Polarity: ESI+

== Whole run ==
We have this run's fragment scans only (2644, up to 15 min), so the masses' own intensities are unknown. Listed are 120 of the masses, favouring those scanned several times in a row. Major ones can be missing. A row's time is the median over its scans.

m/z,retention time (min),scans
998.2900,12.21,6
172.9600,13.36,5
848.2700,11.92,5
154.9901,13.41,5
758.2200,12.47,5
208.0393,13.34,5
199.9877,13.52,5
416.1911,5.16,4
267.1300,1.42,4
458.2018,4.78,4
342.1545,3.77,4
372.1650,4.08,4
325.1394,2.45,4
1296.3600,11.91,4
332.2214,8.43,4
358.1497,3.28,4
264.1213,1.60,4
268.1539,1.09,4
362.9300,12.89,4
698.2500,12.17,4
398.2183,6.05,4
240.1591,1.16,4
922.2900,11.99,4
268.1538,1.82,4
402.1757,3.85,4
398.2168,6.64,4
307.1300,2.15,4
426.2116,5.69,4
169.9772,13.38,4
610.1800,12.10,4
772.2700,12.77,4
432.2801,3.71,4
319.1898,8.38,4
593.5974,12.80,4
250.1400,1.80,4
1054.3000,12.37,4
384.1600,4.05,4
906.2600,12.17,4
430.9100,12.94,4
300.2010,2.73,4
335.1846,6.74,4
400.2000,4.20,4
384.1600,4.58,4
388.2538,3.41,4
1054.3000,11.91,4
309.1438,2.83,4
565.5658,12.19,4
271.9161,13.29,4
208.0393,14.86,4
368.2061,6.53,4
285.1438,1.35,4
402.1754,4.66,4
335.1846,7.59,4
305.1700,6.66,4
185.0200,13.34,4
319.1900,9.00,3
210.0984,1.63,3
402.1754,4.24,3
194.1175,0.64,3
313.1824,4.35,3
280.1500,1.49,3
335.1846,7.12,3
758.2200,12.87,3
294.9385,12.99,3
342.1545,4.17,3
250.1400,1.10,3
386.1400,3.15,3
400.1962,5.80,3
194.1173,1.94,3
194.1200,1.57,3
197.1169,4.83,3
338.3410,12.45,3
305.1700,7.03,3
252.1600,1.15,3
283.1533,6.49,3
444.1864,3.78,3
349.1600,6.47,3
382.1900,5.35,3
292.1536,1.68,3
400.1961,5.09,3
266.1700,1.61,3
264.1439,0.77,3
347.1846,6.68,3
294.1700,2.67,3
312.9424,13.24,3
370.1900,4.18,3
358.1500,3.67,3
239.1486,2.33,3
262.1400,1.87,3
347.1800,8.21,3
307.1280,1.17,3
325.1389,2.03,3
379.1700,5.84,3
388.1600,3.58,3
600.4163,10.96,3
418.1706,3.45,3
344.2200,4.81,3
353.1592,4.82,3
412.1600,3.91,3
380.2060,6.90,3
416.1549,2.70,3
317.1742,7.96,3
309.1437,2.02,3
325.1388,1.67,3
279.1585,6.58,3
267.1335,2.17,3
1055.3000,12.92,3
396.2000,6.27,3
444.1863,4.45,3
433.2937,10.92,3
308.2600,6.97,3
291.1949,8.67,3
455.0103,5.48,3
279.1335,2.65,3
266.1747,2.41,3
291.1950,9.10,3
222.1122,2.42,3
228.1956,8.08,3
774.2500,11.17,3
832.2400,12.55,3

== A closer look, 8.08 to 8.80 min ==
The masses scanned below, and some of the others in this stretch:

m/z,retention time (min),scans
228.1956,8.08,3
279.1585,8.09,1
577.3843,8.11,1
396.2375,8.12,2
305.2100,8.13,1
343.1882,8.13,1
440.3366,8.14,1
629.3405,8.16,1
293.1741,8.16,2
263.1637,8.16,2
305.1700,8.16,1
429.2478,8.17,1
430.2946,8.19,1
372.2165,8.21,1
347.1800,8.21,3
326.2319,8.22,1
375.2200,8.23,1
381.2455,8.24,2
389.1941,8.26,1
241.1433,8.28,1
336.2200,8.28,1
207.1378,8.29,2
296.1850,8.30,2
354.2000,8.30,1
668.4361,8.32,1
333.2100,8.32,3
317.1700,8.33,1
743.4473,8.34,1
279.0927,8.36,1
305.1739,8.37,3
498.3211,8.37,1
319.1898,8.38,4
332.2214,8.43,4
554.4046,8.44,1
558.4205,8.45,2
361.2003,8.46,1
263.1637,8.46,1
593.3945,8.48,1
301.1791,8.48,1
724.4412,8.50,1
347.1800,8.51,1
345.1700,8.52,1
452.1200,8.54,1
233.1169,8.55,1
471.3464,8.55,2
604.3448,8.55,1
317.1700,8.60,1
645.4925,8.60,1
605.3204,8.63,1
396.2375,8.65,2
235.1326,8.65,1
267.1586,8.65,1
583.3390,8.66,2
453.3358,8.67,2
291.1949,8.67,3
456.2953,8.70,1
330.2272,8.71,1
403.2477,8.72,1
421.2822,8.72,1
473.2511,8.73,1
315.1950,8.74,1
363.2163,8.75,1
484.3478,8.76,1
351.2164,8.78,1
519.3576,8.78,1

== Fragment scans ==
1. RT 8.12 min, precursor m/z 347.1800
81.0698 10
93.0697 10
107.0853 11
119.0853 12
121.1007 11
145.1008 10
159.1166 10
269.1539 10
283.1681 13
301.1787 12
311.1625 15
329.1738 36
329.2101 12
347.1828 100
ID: Small ions: 159.1166 C12H15+, 119.0853 C9H11+, 107.0853 C8H11+, 93.0697 C7H9+, 81.0698 C6H9+.

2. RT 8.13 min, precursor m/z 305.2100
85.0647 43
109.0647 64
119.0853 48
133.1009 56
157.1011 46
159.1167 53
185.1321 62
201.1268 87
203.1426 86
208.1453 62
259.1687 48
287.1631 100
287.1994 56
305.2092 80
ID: Tentative composition C19H29O3+. Possibly formed in the source. (p = 0.69).
Assigned peaks:
85.0647 C5H9O+
109.0647 C7H9O+ (C12H20O2 lost)
119.0853 C9H11+ (C10H18O3 lost)
157.1011 C12H13+ (C7H16O3 lost)
159.1167 C12H15+ (C7H14O3 lost)
185.1321 C14H17+ (C5H12O3 lost)
201.1268 C14H17O+ (C5H12O2 lost)
203.1426 C14H19O+ (C5H10O2 lost)
208.1453 C13H20O2+•
259.1687 C17H23O2+ (C2H6O lost)
287.1994 C19H27O2+ (H2O lost)
305.2092 C19H29O3+ (precursor)

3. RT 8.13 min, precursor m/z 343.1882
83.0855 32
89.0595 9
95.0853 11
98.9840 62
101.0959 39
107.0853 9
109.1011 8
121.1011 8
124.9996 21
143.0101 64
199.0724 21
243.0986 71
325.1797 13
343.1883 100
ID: Tentatively bis(2-butoxyethyl) 2-hydroxyethyl phosphate, CCCCOCCOP(=O)(OCCO)OCCOCCCC (C14H31O7P, [M+H]+). (p = 0.59).
Possible structures for C14H31O7P [M+H]+ (probability):
bis(2-butoxyethyl) 2-hydroxyethyl phosphate, CCCCOCCOP(=O)(OCCO)OCCOCCCC, p=0.59
CCCCOCCOCCOP(=O)(O)OCCOCCCC (in silico), p=0.05
something else, p=0.36
Assigned peaks:
83.0855 C6H11+
89.0595 C4H9O2+
95.0853 C7H11+
98.9840 H4O4P+
101.0959 C6H13O+
107.0853 C8H11+
109.1011 C8H13+
124.9996 C2H6O4P+
143.0101 C2H8O5P+
199.0724 C6H16O5P+ (C8H16O2 lost)
243.0986 C8H20O6P+ (C6H12O lost)
343.1883 C14H32O7P+ (precursor)

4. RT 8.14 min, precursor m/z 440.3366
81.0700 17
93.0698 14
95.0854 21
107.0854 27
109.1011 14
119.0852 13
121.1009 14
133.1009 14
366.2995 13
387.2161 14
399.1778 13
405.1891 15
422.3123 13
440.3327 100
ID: Ranked ion formulas (unconfirmed): C25H46NO5+ 0.36. Small ions: 119.0852 C9H11+, 109.1011 C8H13+, 107.0854 C8H11+, 95.0854 C7H11+, 93.0698 C7H9+, 81.0700 C6H9+.

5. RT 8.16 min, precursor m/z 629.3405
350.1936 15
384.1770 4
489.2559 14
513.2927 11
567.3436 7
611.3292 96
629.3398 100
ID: C36H43F2N6O2+ fits the precursor's mass; [M+H]+ of C36H42F2N6O2. Structure not assigned.
Assigned peaks:
350.1936 C20H26F2NO2+
513.2927 C33H38FN2O2+ (C3H5FN4 lost)
567.3436 C34H43N6O2+ (C2F2 lost)
611.3292 C36H41F2N6O+ (H2O lost)
629.3398 C36H43F2N6O2+ (precursor)

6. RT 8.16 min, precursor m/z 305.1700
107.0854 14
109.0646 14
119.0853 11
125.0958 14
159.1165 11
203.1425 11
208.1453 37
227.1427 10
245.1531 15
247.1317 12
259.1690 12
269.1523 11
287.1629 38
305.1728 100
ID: Small ions: 125.0958 C8H13O+, 109.0646 C7H9O+, 107.0854 C8H11+.

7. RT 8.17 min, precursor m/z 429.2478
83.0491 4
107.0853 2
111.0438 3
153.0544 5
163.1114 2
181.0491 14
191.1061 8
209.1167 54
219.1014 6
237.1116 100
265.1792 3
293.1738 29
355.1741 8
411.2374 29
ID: Composition C22H37O8+; not identified further. (p = 0.98).
Assigned peaks:
153.0544 C8H9O3+
181.0491 C9H9O4+
191.1061 C12H15O2+
209.1167 C12H17O3+
219.1014 C13H15O3+
237.1116 C13H17O4+ (C9H20O4 lost)
293.1738 C17H25O4+ (C5H12O4 lost)
355.1741 C18H27O7+ (C4H10O lost)
411.2374 C22H35O7+ (H2O lost)

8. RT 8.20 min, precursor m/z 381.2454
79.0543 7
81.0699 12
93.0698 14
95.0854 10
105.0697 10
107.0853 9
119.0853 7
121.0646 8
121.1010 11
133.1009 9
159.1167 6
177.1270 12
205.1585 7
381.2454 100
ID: Ranked ion formulas (unconfirmed): C22H37O3S+ 0.51. Assuming C22H37O3S+: fragment formulas: 205.1585 C14H21O+, 177.1270 C12H17O+, 159.1167 C12H15+, 121.0646 C8H9O+, 119.0853 C9H11+, 107.0853 C8H11+, 105.0697 C8H9+, 95.0854 C7H11+, 93.0698 C7H9+, 81.0699 C6H9+, 79.0543 C6H7+.

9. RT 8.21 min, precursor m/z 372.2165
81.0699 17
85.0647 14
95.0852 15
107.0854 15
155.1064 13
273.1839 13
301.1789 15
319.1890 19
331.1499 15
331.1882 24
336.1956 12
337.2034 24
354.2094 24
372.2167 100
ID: Tentative composition C22H30NO4+. (p = 0.72).
Assigned peaks:
81.0699 C6H9+
85.0647 C5H9O+
95.0852 C7H11+
107.0854 C8H11+
155.1064 C9H15O2+
273.1839 C18H25O2+ (C4H5NO2 lost)
301.1789 C19H25O3+ (C3H5NO lost)
319.1890 C19H27O4+ (C3H3N lost)
331.1882 C20H27O4+ (C2H3N lost)
336.1956 C22H26NO2+ (2 H2O lost)
337.2034 C22H27NO2+•
372.2167 C22H30NO4+ (precursor)

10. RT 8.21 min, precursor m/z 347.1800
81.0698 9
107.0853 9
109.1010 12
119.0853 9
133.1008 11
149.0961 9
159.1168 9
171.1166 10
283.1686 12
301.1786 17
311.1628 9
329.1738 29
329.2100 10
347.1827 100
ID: Small ions: 171.1166 C13H15+, 159.1168 C12H15+, 149.0961 C10H13O+, 119.0853 C9H11+, 109.1010 C8H13+, 107.0853 C8H11+, 81.0698 C6H9+.

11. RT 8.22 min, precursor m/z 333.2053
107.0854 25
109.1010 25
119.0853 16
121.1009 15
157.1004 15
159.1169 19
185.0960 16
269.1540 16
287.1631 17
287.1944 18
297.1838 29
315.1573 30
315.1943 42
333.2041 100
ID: Ion C20H29O4+, likely [M+H]+ of C20H28O4; structure open. (p = 0.86).
Assigned peaks:
107.0854 C8H11+
109.1010 C8H13+
119.0853 C9H11+
157.1004 C12H13+ (C8H16O4 lost)
159.1169 C12H15+ (C8H14O4 lost)
185.0960 C13H13O+ (C7H16O3 lost)
269.1540 C18H21O2+
287.1631 C18H23O3+ (C2H6O lost)
297.1838 C20H25O2+ (2 H2O lost)
315.1943 C20H27O3+ (H2O lost)
333.2041 C20H29O4+ (precursor)

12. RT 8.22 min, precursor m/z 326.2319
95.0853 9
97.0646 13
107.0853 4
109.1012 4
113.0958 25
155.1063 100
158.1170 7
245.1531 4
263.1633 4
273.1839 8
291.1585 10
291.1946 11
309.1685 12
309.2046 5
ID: Composition C18H32NO4+; not identified further. (p = 0.99).
Assigned peaks:
95.0853 C7H11+
97.0646 C6H9O+
107.0853 C8H11+
109.1012 C8H13+
113.0958 C7H13O+
155.1063 C9H15O2+ (C9H17NO2 lost)
158.1170 C8H16NO2+ (C10H16O2 lost)
245.1531 C16H21O2+
263.1633 C16H23O3+
273.1839 C18H25O2+ (2 H2O + NH3 lost)
291.1946 C18H27O3+ (H2O + NH3 lost)
309.2046 C18H29O4+ (NH3 lost)

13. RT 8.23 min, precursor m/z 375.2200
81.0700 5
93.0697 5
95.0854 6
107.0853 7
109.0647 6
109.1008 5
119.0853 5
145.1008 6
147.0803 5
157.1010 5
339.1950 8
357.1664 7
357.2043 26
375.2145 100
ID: Small ions: 157.1010 C12H13+, 119.0853 C9H11+, 109.1008 C8H13+, 109.0647 C7H9O+, 107.0853 C8H11+, 95.0854 C7H11+, 93.0697 C7H9+, 81.0700 C6H9+.

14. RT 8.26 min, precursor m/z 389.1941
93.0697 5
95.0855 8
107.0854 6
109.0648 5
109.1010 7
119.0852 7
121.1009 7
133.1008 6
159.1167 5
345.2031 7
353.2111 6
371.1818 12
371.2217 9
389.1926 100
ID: Losses from the precursor: CO2 to 345.2031. Small ions: 159.1167 C12H15+, 119.0852 C9H11+, 109.1010 C8H13+, 109.0648 C7H9O+, 107.0854 C8H11+, 95.0855 C7H11+, 93.0697 C7H9+.

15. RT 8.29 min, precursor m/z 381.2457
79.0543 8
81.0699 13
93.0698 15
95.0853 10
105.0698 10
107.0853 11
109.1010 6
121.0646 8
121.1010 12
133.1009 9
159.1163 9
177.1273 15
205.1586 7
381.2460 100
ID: Tentative composition C18H37O8+. The call may need more than this one scan. (p = 0.56).
Possible structures for C18H36O8 [M+H]+ (probability):
CC(O)COC(C)COC(C)COC(C)COC(C)COC(C)C(=O)O (in silico), p=0.10
something else, p=0.90
Assigned peaks:
79.0543 C6H7+
81.0699 C6H9+
93.0698 C7H9+
95.0853 C7H11+
105.0698 C8H9+
107.0853 C8H11+
109.1010 C8H13+
121.0646 C8H9O+
159.1163 C12H15+
177.1273 C12H17O+
205.1586 C14H21O+
381.2460 C18H37O8+ (precursor)

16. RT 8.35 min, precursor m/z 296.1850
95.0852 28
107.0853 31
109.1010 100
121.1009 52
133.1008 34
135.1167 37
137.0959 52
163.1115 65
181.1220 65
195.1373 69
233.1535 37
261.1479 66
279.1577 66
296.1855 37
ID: Ion C16H26NO4+, likely [M+NH4]+ of C16H22O4; structure open. (p = 0.92).
Assigned peaks:
95.0852 C7H11+
107.0853 C8H11+ (C8H15NO4 lost)
109.1010 C8H13+ (C8H13NO4 lost)
135.1167 C10H15+ (C6H11NO4 lost)
137.0959 C9H13O+ (C7H13NO3 lost)
163.1115 C11H15O+ (C5H11NO3 lost)
181.1220 C11H17O2+ (C5H9NO2 lost)
195.1373 C12H19O2+ (C4H7NO2 lost)
233.1535 C15H21O2+ (CH5NO2 lost)
261.1479 C16H21O3+ (H2O + NH3 lost)
279.1577 C16H23O4+ (NH3 lost)
296.1855 C16H26NO4+ (precursor)

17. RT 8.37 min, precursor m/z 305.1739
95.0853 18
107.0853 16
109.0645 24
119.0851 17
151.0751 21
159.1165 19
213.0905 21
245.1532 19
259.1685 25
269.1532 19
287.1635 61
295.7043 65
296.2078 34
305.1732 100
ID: Tentative composition C18H25O4+. (p = 0.65).
Assigned peaks:
95.0853 C7H11+
107.0853 C8H11+ (C10H14O4 lost)
109.0645 C7H9O+ (C11H16O3 lost)
119.0851 C9H11+ (C9H14O4 lost)
151.0751 C9H11O2+ (C9H14O2 lost)
159.1165 C12H15+ (C6H10O4 lost)
245.1532 C16H21O2+ (C2H4O2 lost)
259.1685 C17H23O2+ (CH2O2 lost)
269.1532 C18H21O2+ (2 H2O lost)
287.1635 C18H23O3+ (H2O lost)
305.1732 C18H25O4+ (precursor)

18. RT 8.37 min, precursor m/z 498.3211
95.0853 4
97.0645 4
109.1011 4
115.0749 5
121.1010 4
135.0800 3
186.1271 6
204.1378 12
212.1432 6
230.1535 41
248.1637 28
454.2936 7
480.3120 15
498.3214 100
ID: Composition C30H44NO5+; not identified further. (p = 0.91).
Assigned peaks:
95.0853 C7H11+
97.0645 C6H9O+
109.1011 C8H13+
115.0749 C6H11O2+
135.0800 C9H11O+
186.1271 C13H16N+
204.1378 C13H18NO+
212.1432 C15H18N+
230.1535 C15H20NO+
248.1637 C15H22NO2+
454.2936 C28H40NO4+ (C2H4O lost)
480.3120 C30H42NO4+ (H2O lost)
498.3214 C30H44NO5+ (precursor)

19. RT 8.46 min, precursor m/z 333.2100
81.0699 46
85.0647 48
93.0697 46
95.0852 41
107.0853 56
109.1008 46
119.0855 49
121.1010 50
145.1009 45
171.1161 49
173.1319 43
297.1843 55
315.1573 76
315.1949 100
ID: Small ions: 173.1319 C13H17+, 171.1161 C13H15+, 119.0855 C9H11+, 109.1008 C8H13+, 107.0853 C8H11+, 95.0852 C7H11+, 93.0697 C7H9+, 85.0647 C5H9O+, 81.0699 C6H9+.

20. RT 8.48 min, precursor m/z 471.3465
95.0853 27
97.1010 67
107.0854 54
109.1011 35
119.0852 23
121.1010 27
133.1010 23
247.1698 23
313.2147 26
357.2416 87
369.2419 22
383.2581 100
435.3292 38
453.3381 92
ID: Ion C30H47O4+, likely [M+H]+ of C30H46O4; structure open. (p = 0.81).
Assigned peaks:
95.0853 C7H11+
97.1010 C7H13+
107.0854 C8H11+
109.1011 C8H13+
119.0852 C9H11+
247.1698 C16H23O2+
313.2147 C21H29O2+ (C9H18O2 lost)
357.2416 C23H33O3+ (C7H14O lost)
369.2419 C24H33O3+ (C6H14O lost)
383.2581 C25H35O3+ (C5H12O lost)

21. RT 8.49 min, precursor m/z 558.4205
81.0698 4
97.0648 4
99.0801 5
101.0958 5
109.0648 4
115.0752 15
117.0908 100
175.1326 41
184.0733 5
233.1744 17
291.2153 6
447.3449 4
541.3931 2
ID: Tentatively PPG (9), CC(O)COC(C)COC(C)COC(C)COC(C)COC(C)COC(C)COC(C)COC(C)CO (C27H56O10, [M+NH4]+). (p = 0.67). Class: Organooxygen compounds.
Possible structures for C27H56O10 [M+NH4]+ (probability):
PPG (9), CC(O)COC(C)COC(C)COC(C)COC(C)COC(C)COC(C)COC(C)COC(C)CO, p=0.67
something else, p=0.33
Assigned peaks:
81.0698 C6H9+
97.0648 C6H9O+
99.0801 C6H11O+
101.0958 C6H13O+
115.0752 C6H11O2+
117.0908 C6H13O2+
175.1326 C9H19O3+
233.1744 C12H25O4+
291.2153 C15H31O5+

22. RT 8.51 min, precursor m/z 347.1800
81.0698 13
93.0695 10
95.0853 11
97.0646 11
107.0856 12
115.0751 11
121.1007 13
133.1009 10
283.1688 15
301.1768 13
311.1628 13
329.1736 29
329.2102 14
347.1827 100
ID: Small ions: 115.0751 C6H11O2+, 107.0856 C8H11+, 97.0646 C6H9O+, 95.0853 C7H11+, 93.0695 C7H9+, 81.0698 C6H9+.

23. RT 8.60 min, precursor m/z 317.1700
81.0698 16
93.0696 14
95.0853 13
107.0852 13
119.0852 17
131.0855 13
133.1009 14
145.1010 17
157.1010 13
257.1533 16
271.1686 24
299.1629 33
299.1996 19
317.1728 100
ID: Small ions: 157.1010 C12H13+, 131.0855 C10H11+, 119.0852 C9H11+, 107.0852 C8H11+, 95.0853 C7H11+, 93.0696 C7H9+, 81.0698 C6H9+.

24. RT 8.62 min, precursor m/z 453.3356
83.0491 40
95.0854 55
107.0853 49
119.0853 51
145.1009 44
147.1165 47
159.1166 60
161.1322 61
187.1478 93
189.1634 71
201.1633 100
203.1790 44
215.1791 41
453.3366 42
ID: Composition C30H45O3+; not identified further. (p = 1.00).
Assigned peaks:
83.0491 C5H7O+
95.0854 C7H11+
107.0853 C8H11+
119.0853 C9H11+
147.1165 C11H15+
159.1166 C12H15+
161.1322 C12H17+
187.1478 C14H19+
189.1634 C14H21+
201.1633 C15H21+
203.1790 C15H23+
215.1791 C16H23+
453.3366 C30H45O3+ (precursor)

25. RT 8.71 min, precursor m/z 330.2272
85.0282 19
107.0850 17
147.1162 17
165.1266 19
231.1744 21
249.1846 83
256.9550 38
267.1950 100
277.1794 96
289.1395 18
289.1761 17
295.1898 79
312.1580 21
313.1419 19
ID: Ion C17H32NO5+, likely [M+NH4]+ of C17H28O5; structure open. (p = 0.96).
Assigned peaks:
85.0282 C4H5O2+
107.0850 C8H11+
147.1162 C11H15+
165.1266 C11H17O+ (C6H15NO4 lost)
231.1744 C16H23O+
249.1846 C16H25O2+
267.1950 C16H27O3+ (CH5NO2 lost)
277.1794 C17H25O3+ (2 H2O + NH3 lost)
295.1898 C17H27O4+ (H2O + NH3 lost)

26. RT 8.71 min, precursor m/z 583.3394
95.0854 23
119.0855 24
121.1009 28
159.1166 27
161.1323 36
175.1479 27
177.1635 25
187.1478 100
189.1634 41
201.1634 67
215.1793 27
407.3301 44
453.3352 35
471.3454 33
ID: Ranked ion formulas (unconfirmed): C31H52O8P+ 0.39. Small ions: 161.1323 C12H17+, 159.1166 C12H15+, 119.0855 C9H11+, 95.0854 C7H11+.

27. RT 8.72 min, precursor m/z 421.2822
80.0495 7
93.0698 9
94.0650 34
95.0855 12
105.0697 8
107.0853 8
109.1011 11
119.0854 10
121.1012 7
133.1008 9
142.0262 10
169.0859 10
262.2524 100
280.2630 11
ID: Ion C20H42N2O5P+, likely [M+H]+ of C20H41N2O5P; structure open. (p = 0.94).
Possible structures for C20H41N2O5P [M+H]+ (probability):
CCCCCCCCCC=CCCC=CC(O)C(N)COP(=O)(O)OCCN (in silico), p=0.16
something else, p=0.84
Assigned peaks:
80.0495 C5H6N+
93.0698 C7H9+
94.0650 C6H8N+
95.0855 C7H11+
105.0697 C8H9+
107.0853 C8H11+
109.1011 C8H13+
119.0854 C9H11+
142.0262 C2H9NO4P+
262.2524 C18H32N+
280.2630 C18H34NO+ (C2H8NO4P lost)

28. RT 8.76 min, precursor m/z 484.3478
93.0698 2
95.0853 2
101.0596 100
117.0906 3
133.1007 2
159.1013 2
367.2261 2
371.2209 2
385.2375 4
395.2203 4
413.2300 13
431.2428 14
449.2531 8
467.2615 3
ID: Ion C23H50NO9+, likely [M+NH4]+ of C23H46O9; structure open. (p = 0.92).
Assigned peaks:
101.0596 C5H9O2+

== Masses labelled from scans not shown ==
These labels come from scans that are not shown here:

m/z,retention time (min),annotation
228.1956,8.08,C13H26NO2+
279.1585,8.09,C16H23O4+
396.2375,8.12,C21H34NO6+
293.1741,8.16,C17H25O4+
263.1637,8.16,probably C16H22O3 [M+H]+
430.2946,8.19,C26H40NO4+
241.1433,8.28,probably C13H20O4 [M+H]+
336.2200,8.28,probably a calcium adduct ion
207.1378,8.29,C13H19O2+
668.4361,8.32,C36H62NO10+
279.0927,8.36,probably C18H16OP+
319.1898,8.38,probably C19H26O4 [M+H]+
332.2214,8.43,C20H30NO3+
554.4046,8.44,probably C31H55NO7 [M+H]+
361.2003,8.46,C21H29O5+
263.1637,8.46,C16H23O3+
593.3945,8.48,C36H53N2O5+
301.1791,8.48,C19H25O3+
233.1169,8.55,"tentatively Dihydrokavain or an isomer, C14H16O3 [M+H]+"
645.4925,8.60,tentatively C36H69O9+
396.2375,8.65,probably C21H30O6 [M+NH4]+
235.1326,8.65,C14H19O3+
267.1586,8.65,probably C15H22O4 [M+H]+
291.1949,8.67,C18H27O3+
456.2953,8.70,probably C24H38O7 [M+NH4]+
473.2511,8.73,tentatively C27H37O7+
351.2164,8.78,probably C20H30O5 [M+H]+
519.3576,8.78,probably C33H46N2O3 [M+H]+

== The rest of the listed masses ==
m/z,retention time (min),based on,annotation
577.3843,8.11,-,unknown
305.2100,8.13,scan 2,tentatively C19H29O3+
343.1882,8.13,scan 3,"tentatively bis(2-butoxyethyl) 2-hydroxyethyl phosphate, C14H31O7P [M+H]+, usually a lab contaminant"
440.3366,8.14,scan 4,unknown
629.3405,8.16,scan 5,probably C36H42F2N6O2 [M+H]+
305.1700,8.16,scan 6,unknown
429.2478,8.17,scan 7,C22H37O8+
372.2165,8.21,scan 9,tentatively C22H30NO4+
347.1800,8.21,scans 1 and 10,unknown
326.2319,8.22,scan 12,C18H32NO4+
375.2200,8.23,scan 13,unknown
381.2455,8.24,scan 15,tentatively C18H37O8+
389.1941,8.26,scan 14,unknown
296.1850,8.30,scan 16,probably C16H22O4 [M+NH4]+
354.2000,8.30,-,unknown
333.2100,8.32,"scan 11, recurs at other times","probably C20H28O4 [M+H]+ (perhaps background, or a peak's tail)"
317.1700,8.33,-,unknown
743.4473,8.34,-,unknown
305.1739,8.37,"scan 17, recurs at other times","tentatively C18H25O4+ (perhaps background, or a peak's tail)"
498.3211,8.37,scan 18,C30H44NO5+
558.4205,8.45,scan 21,"tentatively PPG (9), C27H56O10 [M+NH4]+, usually a lab contaminant"
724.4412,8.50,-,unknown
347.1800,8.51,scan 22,unknown
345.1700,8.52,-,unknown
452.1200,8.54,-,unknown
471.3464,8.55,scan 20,probably C30H46O4 [M+H]+
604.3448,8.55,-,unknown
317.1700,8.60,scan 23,unknown
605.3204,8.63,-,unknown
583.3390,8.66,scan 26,unknown
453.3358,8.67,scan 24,C30H45O3+
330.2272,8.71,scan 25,probably C17H28O5 [M+NH4]+
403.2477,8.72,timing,probably [M+H-2H2O]+ of the molecule that gives 456.2953 (C24H38O7)
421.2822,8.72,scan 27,probably C20H41N2O5P [M+H]+
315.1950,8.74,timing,probably [M+H-2H2O]+ of the molecule that gives 351.2164 (C20H30O5)
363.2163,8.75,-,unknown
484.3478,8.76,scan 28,probably C23H46O9 [M+NH4]+

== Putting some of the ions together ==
- At 8.70 min, 2 masses probably come from one molecule, C24H38O7: 456.2953 [M+NH4]+ and 403.2477 [M+H-2H2O]+.
- At 8.78 min, 2 masses probably come from one molecule, C20H30O5: 351.2164 [M+H]+ and 315.1950 [M+H-2H2O]+.